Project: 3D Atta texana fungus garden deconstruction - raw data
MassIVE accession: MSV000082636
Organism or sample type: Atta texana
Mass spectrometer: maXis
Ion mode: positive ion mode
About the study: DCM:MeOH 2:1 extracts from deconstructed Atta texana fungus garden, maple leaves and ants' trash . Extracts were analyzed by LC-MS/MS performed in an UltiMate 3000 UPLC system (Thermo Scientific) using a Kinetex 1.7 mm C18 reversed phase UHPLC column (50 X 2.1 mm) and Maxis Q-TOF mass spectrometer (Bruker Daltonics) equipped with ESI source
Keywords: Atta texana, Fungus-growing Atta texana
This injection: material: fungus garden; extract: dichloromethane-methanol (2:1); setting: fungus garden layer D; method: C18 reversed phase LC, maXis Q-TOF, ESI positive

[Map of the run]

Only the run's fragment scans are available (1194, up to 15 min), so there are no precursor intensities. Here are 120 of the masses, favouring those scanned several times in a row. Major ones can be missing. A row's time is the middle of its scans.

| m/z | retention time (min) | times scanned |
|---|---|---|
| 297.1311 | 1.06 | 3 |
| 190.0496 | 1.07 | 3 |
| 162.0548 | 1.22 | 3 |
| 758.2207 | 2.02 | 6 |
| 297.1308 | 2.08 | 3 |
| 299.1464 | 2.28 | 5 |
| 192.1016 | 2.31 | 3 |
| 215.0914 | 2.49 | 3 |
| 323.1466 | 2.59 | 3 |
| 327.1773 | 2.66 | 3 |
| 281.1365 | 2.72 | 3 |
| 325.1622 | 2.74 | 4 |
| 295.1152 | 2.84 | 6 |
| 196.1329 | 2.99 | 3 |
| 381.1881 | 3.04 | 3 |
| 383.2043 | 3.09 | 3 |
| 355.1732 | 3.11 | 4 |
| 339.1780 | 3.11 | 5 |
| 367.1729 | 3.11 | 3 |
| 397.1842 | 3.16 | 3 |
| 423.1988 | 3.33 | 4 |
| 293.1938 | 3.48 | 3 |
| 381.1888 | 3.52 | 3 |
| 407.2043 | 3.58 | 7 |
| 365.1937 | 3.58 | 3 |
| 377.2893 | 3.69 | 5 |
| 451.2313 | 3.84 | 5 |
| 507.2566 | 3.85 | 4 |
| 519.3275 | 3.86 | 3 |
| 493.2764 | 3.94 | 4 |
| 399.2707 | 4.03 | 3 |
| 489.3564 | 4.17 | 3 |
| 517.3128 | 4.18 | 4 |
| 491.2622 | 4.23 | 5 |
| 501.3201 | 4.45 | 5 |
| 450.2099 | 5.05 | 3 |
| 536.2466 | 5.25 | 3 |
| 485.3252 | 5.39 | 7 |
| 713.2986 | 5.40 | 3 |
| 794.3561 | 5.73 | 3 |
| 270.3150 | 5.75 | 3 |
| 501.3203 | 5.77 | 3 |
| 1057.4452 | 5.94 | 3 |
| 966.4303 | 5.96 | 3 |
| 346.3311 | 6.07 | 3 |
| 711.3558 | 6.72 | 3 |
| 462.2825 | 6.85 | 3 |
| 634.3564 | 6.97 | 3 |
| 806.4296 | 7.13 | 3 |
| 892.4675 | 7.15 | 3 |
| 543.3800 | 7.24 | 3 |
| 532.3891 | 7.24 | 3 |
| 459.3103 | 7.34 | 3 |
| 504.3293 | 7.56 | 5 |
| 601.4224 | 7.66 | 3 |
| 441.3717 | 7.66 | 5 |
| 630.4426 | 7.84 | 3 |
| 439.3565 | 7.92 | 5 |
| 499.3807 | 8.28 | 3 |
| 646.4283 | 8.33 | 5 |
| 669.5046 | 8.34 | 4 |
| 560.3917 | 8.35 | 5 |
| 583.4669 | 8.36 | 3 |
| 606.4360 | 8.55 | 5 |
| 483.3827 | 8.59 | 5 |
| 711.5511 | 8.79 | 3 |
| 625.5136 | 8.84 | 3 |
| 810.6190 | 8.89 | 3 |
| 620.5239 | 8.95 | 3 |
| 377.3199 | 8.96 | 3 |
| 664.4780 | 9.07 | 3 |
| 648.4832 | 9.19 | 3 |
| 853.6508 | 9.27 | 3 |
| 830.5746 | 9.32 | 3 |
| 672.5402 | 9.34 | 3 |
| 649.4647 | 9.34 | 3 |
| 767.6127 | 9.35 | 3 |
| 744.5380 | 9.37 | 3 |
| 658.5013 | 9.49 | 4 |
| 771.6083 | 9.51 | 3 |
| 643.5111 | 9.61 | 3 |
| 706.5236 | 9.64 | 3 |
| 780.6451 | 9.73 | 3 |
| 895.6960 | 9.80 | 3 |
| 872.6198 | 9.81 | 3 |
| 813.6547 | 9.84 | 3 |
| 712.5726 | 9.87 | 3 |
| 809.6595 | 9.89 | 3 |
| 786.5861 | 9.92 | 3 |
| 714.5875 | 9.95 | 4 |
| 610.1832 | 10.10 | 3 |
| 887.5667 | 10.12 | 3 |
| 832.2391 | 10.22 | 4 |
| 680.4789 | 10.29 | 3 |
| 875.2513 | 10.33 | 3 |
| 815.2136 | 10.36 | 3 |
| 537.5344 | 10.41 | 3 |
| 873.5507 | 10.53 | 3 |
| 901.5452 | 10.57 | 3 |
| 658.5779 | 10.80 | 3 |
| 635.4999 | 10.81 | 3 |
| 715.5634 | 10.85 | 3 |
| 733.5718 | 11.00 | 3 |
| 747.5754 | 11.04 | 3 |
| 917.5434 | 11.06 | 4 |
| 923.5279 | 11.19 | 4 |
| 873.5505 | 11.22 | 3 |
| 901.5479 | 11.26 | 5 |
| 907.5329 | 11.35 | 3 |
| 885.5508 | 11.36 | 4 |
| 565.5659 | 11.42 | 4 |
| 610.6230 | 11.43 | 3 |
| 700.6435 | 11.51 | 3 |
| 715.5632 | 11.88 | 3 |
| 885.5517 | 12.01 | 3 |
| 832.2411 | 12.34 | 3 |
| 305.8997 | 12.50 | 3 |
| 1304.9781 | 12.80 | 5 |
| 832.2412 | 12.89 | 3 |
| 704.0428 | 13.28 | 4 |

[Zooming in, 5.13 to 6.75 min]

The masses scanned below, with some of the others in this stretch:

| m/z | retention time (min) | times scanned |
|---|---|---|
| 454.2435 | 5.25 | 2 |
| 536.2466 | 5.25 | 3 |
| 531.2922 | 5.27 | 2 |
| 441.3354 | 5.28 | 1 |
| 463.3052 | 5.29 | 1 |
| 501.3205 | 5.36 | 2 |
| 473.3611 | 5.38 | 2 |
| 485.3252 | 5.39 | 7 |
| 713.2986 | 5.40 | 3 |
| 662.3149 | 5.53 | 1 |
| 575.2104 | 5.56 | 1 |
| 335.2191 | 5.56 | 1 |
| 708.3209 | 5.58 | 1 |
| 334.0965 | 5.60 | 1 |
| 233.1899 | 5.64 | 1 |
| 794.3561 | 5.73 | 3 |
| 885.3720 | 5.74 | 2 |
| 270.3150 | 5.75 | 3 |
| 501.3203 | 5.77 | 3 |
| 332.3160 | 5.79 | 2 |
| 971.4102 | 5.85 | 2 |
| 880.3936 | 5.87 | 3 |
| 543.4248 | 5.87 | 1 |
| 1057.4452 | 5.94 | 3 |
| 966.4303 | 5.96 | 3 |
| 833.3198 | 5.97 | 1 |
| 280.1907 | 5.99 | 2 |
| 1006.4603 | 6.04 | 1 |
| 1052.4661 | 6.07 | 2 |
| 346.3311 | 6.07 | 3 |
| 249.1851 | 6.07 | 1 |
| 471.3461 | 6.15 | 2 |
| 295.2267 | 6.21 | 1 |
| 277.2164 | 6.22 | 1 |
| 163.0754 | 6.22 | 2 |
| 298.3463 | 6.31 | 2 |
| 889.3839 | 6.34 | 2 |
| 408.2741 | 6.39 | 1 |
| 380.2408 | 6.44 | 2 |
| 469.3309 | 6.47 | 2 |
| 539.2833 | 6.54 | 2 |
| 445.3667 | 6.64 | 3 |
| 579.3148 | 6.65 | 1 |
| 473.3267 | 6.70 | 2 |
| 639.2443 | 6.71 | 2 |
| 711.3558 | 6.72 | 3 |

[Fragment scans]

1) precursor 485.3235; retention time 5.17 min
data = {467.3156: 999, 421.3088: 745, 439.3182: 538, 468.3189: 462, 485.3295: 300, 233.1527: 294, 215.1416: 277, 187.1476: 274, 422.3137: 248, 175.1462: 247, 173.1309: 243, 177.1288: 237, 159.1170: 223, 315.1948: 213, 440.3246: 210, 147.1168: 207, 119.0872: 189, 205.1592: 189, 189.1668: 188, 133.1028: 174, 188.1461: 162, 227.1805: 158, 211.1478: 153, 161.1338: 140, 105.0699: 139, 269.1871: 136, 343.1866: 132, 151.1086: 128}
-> Likely formula C30H44O5 ([M+H]+, ion C30H45O5+). Class: Prenol lipids.
Peak assignments:
105.0699 C8H9+
147.1168 C11H15+
159.1170 C12H15+
187.1476 C14H19+
205.1592 C14H21O+
211.1478 C16H19+
233.1527 C15H21O2+
315.1948 C20H27O3+
421.3088 C29H41O2+
439.3182 C29H43O3+
467.3156 C30H43O4+
485.3295 C30H45O5+ precursor
Chance of each structure for C30H44O5 [M+H]+:
C=C(C)C1CCC2(C(=O)O)CCC3(C(=O)O)C(CCC4C5(C)CCC(=O)C(C)(C)C5CCC43C)C12: 0.10
CC1(C(=O)O)CC(O)C2(C)CCC3(C)C(=CC(=O)C4C5(C)CCC(=O)C(C)(C)C5CCC43C)C2C1: 0.03
Propapyriogenin A2, CC1(C)CC2C3=CC(O)C4C5(C)CCC(=O)C(C)(C)C5CCC4(C)C3(C)CCC2(C(=O)O)CC1=O: 0.03
something else: 0.84

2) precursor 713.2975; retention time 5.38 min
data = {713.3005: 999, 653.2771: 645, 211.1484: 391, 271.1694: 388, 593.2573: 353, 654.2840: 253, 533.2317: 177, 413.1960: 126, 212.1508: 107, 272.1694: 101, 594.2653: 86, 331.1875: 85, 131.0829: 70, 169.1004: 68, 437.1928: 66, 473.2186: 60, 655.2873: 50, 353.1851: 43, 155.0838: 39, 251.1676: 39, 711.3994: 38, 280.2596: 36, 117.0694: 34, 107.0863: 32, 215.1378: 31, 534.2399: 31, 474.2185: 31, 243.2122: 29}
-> Ion formula probably C32H50NaO16+. A better scan would help confirm this.
Peak assignments:
107.0863 C8H11+
117.0694 C9H9+
169.1004 C13H13+
211.1484 C16H19+
271.1694 C18H23O2+
331.1875 C18H28NaO4+
653.2771 C30H46NaO14+
654.2840 C30H47NaO14+•
713.3005 C32H50NaO16+ precursor

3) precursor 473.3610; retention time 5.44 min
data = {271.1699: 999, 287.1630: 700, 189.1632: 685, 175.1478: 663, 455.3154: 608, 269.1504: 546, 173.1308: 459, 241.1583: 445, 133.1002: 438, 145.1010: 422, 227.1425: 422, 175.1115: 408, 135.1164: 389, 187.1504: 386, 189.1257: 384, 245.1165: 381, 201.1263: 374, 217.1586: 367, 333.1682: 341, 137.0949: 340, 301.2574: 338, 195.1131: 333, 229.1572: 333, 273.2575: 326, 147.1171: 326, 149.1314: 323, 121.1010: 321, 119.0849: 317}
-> The ion is C30H49O4+. A better scan would help confirm this.
Peak assignments:
119.0849 C9H11+
121.1010 C9H13+
133.1002 C10H13+
135.1164 C10H15+
145.1010 C11H13+
147.1171 C11H15+
149.1314 C11H17+
175.1115 C12H15O+
175.1478 C13H19+
189.1632 C14H21+
201.1263 C14H17O+
217.1586 C15H21O+
227.1425 C16H19O+
241.1583 C17H21O+
245.1165 C15H17O3+
271.1699 C18H23O2+
273.2575 C20H33+
287.1630 C18H23O3+

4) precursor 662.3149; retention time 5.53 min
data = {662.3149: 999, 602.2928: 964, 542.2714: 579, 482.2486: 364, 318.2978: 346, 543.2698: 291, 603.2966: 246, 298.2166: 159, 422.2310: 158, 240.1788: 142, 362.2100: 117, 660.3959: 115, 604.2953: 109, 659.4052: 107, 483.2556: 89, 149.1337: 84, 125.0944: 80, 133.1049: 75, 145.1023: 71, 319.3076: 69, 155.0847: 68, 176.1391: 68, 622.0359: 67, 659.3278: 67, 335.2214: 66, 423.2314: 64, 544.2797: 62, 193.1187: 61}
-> Ion formula probably C32H49NNaO12+. A better scan would help confirm this.
Peak assignments:
125.0944 C6H14NaO+
155.0847 C12H11+
298.2166 C20H28NO+
335.2214 C20H31O4+
422.2310 C24H33NNaO4+
483.2556 C23H40NaO9+
542.2714 C28H41NNaO8+
602.2928 C30H45NNaO10+
662.3149 C32H49NNaO12+ precursor

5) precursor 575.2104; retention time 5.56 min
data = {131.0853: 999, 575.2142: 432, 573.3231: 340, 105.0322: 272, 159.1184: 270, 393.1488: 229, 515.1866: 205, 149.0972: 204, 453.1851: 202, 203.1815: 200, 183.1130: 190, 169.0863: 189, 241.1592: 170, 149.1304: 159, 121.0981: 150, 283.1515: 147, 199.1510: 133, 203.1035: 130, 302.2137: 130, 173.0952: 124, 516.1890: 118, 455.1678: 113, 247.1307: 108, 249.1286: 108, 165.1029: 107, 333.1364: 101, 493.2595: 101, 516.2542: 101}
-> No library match. Formula: undetermined. Fragments with one fitting formula: 169.0863 C9H13O3+, 131.0853 C10H11+.

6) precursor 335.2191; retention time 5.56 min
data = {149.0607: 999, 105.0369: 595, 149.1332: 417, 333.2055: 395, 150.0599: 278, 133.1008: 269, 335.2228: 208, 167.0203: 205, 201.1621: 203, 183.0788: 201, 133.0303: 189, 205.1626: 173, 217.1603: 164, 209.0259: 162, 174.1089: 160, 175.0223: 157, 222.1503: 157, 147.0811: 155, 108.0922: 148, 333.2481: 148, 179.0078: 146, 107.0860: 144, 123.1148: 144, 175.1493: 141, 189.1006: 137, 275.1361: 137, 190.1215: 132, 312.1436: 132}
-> Ion formula probably C18H32NaO4+. A better scan would help confirm this.

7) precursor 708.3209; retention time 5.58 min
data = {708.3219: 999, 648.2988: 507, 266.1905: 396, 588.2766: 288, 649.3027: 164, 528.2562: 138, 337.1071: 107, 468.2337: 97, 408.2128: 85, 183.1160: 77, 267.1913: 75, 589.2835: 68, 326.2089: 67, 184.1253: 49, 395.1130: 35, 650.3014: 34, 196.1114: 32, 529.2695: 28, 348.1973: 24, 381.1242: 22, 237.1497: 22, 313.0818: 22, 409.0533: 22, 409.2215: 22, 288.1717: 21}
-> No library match. Formula: undetermined. Precursor loses C2H4O2 to 648.2988, C6H12O6 to 528.2562.

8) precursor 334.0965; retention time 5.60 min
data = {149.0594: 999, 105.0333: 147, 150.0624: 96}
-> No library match. Formula: undetermined.

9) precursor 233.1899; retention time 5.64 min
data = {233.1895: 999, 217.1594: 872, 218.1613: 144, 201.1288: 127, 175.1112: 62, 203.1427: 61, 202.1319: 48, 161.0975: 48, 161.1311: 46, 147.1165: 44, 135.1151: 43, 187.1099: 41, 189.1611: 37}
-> The ion is C16H25O+. A better scan would help confirm this.
Peak assignments:
147.1165 C11H15+
175.1112 C12H15O+
203.1427 C14H19O+
217.1594 C15H21O+
233.1895 C16H25O+ precursor

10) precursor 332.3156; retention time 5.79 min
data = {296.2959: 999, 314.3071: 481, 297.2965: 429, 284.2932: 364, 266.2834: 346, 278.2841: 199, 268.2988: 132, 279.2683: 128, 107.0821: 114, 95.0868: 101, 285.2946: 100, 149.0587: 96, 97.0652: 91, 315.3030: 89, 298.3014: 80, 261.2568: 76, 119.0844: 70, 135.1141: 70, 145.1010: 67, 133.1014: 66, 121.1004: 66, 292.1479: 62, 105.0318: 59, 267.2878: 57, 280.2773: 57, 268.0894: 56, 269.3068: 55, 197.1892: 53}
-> Likely formula C19H41NO3 ([M+H]+, ion C19H42NO3+).
Peak assignments:
97.0652 C6H9O+
121.1004 C9H13+
133.1014 C10H13+
261.2568 C19H33+
266.2834 C18H36N+
268.2988 C18H38N+
278.2841 C19H36N+
279.2683 C19H35O+
284.2932 C18H38NO+
296.2959 C19H38NO+

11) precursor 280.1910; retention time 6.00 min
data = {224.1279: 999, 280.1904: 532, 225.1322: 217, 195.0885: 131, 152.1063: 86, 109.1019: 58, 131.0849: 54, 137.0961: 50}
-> Likely formula C16H25NO3 ([M+H]+, ion C16H26NO3+).
Peak assignments:
109.1019 C8H13+
131.0849 C10H11+
137.0961 C9H13O+
152.1063 C9H14NO+
195.0885 C10H13NO3+•
224.1279 C12H18NO3+
280.1904 C16H26NO3+ precursor

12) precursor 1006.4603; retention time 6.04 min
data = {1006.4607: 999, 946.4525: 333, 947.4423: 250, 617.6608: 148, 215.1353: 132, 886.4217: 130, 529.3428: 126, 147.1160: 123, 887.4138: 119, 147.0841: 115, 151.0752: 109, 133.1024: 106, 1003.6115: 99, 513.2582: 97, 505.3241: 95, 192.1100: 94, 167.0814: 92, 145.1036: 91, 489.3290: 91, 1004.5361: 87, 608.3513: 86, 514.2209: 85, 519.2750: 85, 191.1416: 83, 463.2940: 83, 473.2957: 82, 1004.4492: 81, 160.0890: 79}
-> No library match. Formula: undetermined. Fragments with one fitting formula: 167.0814 C8H11N2O2+, 147.1160 C11H15+.

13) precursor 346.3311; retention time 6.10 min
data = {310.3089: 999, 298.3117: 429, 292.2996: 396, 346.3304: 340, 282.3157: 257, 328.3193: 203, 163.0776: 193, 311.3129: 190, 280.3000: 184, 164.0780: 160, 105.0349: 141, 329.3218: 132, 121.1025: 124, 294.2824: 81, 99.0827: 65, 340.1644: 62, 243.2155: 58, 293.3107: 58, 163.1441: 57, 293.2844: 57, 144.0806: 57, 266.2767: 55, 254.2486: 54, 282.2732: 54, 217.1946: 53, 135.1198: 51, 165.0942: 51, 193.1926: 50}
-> Likely formula C20H43NO3 ([M+H]+, ion C20H44NO3+).
Peak assignments:
280.3000 C19H38N+
282.3157 C19H40N+
292.2996 C20H38N+
293.2844 C20H37O+
298.3117 C19H40NO+
310.3089 C20H40NO+
328.3193 C20H42NO2+
346.3304 C20H44NO3+ precursor

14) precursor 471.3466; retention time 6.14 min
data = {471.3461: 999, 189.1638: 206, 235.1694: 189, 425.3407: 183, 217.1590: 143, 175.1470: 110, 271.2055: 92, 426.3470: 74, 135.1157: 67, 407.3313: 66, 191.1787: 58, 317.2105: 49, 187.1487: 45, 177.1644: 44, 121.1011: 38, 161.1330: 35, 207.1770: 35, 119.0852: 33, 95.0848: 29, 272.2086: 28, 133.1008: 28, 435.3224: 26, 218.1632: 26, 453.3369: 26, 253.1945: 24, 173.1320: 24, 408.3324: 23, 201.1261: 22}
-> [M+H]+ of C30H46O4. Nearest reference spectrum enoxolone, CC1(C(=O)O)CCC2(C)CCC3(C)C(=CC(=O)C4C5(C)CCC(O)C(C)(C)C5CCC43C)C2C1; the fit is partial, so an isomer is as likely. The isomer CC1(C(=O)O)CCC2(C)CCC3(C)C(=C2C1)CC(=O)C1C2(C)CCC(O)C(C)(C)C2CCC13C fits about as well.
Peak assignments:
95.0848 C7H11+
119.0852 C9H11+
121.1011 C9H13+
133.1008 C10H13+
135.1157 C10H15+
161.1330 C12H17+
173.1320 C13H17+
175.1470 C13H19+
177.1644 C13H21+
189.1638 C14H21+
191.1787 C14H23+
217.1590 C15H21O+
235.1694 C15H23O2+
271.2055 C19H27O+
317.2105 C20H29O3+
407.3313 C29H43O+
425.3407 C29H45O2+
453.3369 C30H45O3+
471.3461 C30H47O4+ precursor

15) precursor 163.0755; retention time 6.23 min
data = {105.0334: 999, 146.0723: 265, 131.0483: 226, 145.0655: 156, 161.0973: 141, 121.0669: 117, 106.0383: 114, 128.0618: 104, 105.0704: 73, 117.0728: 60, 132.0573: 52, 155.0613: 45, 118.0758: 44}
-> The ion is C10H11O2+. May be an in-source fragment.
Peak assignments:
105.0334 C7H5O+
105.0704 C8H9+
128.0618 C10H8+•
131.0483 C9H7O+
145.0655 C10H9O+
146.0723 C10H10O+•

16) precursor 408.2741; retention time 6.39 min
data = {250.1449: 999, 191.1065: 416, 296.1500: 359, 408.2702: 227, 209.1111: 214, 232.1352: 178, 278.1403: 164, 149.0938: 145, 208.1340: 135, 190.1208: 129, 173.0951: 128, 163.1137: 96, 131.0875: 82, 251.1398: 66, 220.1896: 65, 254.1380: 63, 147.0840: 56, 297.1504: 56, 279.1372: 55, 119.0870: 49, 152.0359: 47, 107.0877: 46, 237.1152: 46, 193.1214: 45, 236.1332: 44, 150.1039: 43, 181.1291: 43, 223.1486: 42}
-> The ion is C23H38NO5+.
Peak assignments:
173.0951 C12H13O+
191.1065 C12H15O2+
193.1214 C12H17O2+
208.1340 C12H18NO2+
220.1896 C11H26NO3+
223.1486 C17H19+
250.1449 C14H20NO3+
254.1380 C13H20NO4+
296.1500 C15H22NO5+
408.2702 C23H38NO5+ precursor

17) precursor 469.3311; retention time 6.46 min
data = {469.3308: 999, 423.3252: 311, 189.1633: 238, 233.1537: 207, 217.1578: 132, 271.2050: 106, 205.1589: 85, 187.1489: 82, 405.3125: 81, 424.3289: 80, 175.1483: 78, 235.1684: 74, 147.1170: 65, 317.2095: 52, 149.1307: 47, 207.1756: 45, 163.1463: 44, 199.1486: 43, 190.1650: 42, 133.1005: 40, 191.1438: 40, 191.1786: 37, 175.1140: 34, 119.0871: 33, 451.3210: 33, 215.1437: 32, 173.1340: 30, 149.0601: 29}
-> The ion is C30H45O4+. Class: Prenol lipids.
Peak assignments:
133.1005 C10H13+
147.1170 C11H15+
149.0601 C9H9O2+
175.1483 C13H19+
187.1489 C14H19+
189.1633 C14H21+
191.1438 C13H19O+
191.1786 C14H23+
199.1486 C15H19+
205.1589 C14H21O+
215.1437 C15H19O+
217.1578 C15H21O+
233.1537 C15H21O2+
235.1684 C15H23O2+
271.2050 C19H27O+
317.2095 C20H29O3+
423.3252 C29H43O2+
451.3210 C30H43O3+
469.3308 C30H45O4+ precursor

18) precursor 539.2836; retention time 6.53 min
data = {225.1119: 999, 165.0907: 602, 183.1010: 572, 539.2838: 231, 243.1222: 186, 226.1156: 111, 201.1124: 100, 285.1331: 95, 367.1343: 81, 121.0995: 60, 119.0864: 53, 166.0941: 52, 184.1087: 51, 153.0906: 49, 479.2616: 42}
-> Likely formula C26H44O10 ([M+Na]+, ion C26H44NaO10+).
Peak assignments:
153.0906 C9H13O2+
165.0907 C10H13O2+
183.1010 C10H15O3+
201.1124 C10H17O4+
225.1119 C12H17O4+
243.1222 C12H19O5+
285.1331 C14H21O6+
367.1343 C16H24NaO8+
479.2616 C24H40NaO8+
539.2838 C26H44NaO10+ precursor

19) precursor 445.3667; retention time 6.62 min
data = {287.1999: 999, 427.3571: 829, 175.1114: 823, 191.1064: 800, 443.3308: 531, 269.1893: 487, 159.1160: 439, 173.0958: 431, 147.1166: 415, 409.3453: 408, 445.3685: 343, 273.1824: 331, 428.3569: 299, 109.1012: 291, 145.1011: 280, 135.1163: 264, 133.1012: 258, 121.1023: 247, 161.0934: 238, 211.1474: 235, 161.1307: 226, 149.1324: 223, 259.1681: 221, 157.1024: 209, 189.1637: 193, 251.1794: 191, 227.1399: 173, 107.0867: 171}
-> The ion is C29H49O3+. Class: Steroids and steroid derivatives.
Peak assignments:
109.1012 C8H13+
133.1012 C10H13+
135.1163 C10H15+
145.1011 C11H13+
147.1166 C11H15+
149.1324 C11H17+
159.1160 C12H15+
173.0958 C12H13O+
175.1114 C12H15O+
189.1637 C14H21+
191.1064 C12H15O2+
211.1474 C16H19+
259.1681 C17H23O2+
287.1999 C19H27O2+
409.3453 C29H45O+
427.3571 C29H47O2+
445.3685 C29H49O3+ precursor

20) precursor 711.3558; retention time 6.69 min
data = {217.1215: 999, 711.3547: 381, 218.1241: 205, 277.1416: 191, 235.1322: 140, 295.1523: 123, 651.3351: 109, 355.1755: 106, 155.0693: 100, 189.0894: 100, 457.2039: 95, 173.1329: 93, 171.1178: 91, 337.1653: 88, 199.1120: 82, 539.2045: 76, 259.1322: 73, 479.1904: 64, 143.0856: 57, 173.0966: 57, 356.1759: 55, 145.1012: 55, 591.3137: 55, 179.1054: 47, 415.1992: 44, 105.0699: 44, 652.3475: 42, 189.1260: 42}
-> C39H45F2N8O3+ fits the precursor's mass; [M+H]+ of C39H44F2N8O3. Structure not assigned.
Peak assignments:
105.0699 C8H9+
145.1012 C11H13+
171.1178 C10H16FO+
189.1260 C6H14FN6+
295.1523 C12H19N6O3+
355.1755 C19H23N4O3+
651.3351 C37H41F2N8O+
711.3547 C39H45F2N8O3+ precursor

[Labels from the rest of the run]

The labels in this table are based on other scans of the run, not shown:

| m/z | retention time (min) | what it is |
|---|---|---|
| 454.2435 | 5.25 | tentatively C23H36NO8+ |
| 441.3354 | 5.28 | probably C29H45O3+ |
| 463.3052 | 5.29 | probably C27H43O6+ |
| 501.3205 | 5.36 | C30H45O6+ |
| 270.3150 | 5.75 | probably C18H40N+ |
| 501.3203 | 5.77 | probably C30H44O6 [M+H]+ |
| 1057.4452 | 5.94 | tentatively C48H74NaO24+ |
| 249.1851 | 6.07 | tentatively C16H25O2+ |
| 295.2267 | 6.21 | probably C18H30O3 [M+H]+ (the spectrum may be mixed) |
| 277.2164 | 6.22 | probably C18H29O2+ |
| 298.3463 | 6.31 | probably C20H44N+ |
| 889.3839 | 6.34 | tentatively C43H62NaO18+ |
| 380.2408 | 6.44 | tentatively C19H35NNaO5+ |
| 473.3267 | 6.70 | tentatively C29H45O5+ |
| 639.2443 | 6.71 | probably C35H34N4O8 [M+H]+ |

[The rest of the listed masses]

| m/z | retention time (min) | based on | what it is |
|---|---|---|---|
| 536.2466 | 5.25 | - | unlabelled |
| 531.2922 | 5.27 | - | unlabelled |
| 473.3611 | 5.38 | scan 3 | probably C30H49O4+ |
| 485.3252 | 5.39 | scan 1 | probably C30H44O5 [M+H]+ |
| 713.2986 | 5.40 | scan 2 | tentatively C32H50NaO16+ |
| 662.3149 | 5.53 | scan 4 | tentatively C32H49NNaO12+ |
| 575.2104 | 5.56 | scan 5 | unlabelled |
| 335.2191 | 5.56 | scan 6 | tentatively C18H32NaO4+ |
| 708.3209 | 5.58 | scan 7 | unlabelled |
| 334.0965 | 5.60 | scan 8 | unlabelled |
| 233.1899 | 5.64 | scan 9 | probably C16H25O+ |
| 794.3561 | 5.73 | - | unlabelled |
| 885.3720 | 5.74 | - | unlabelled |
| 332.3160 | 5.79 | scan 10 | probably C19H41NO3 [M+H]+ |
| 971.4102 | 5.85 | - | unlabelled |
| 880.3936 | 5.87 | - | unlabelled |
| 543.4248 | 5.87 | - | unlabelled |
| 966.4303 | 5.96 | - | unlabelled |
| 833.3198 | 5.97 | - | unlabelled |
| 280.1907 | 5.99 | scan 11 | probably C16H25NO3 [M+H]+ |
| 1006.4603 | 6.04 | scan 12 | unlabelled |
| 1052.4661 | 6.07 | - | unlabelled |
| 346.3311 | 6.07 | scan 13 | probably C20H43NO3 [M+H]+ |
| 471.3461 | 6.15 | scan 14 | tentatively enoxolone or an isomer, C30H46O4 [M+H]+ |
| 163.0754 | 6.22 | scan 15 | C10H11O2+ |
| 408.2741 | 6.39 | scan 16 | C23H38NO5+ |
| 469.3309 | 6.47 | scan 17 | C30H45O4+ |
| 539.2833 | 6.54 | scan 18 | probably C26H44O10 [M+Na]+ |
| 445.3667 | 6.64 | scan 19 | C29H49O3+ |
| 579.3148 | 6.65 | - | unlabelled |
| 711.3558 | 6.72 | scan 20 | probably C39H44F2N8O3 [M+H]+ |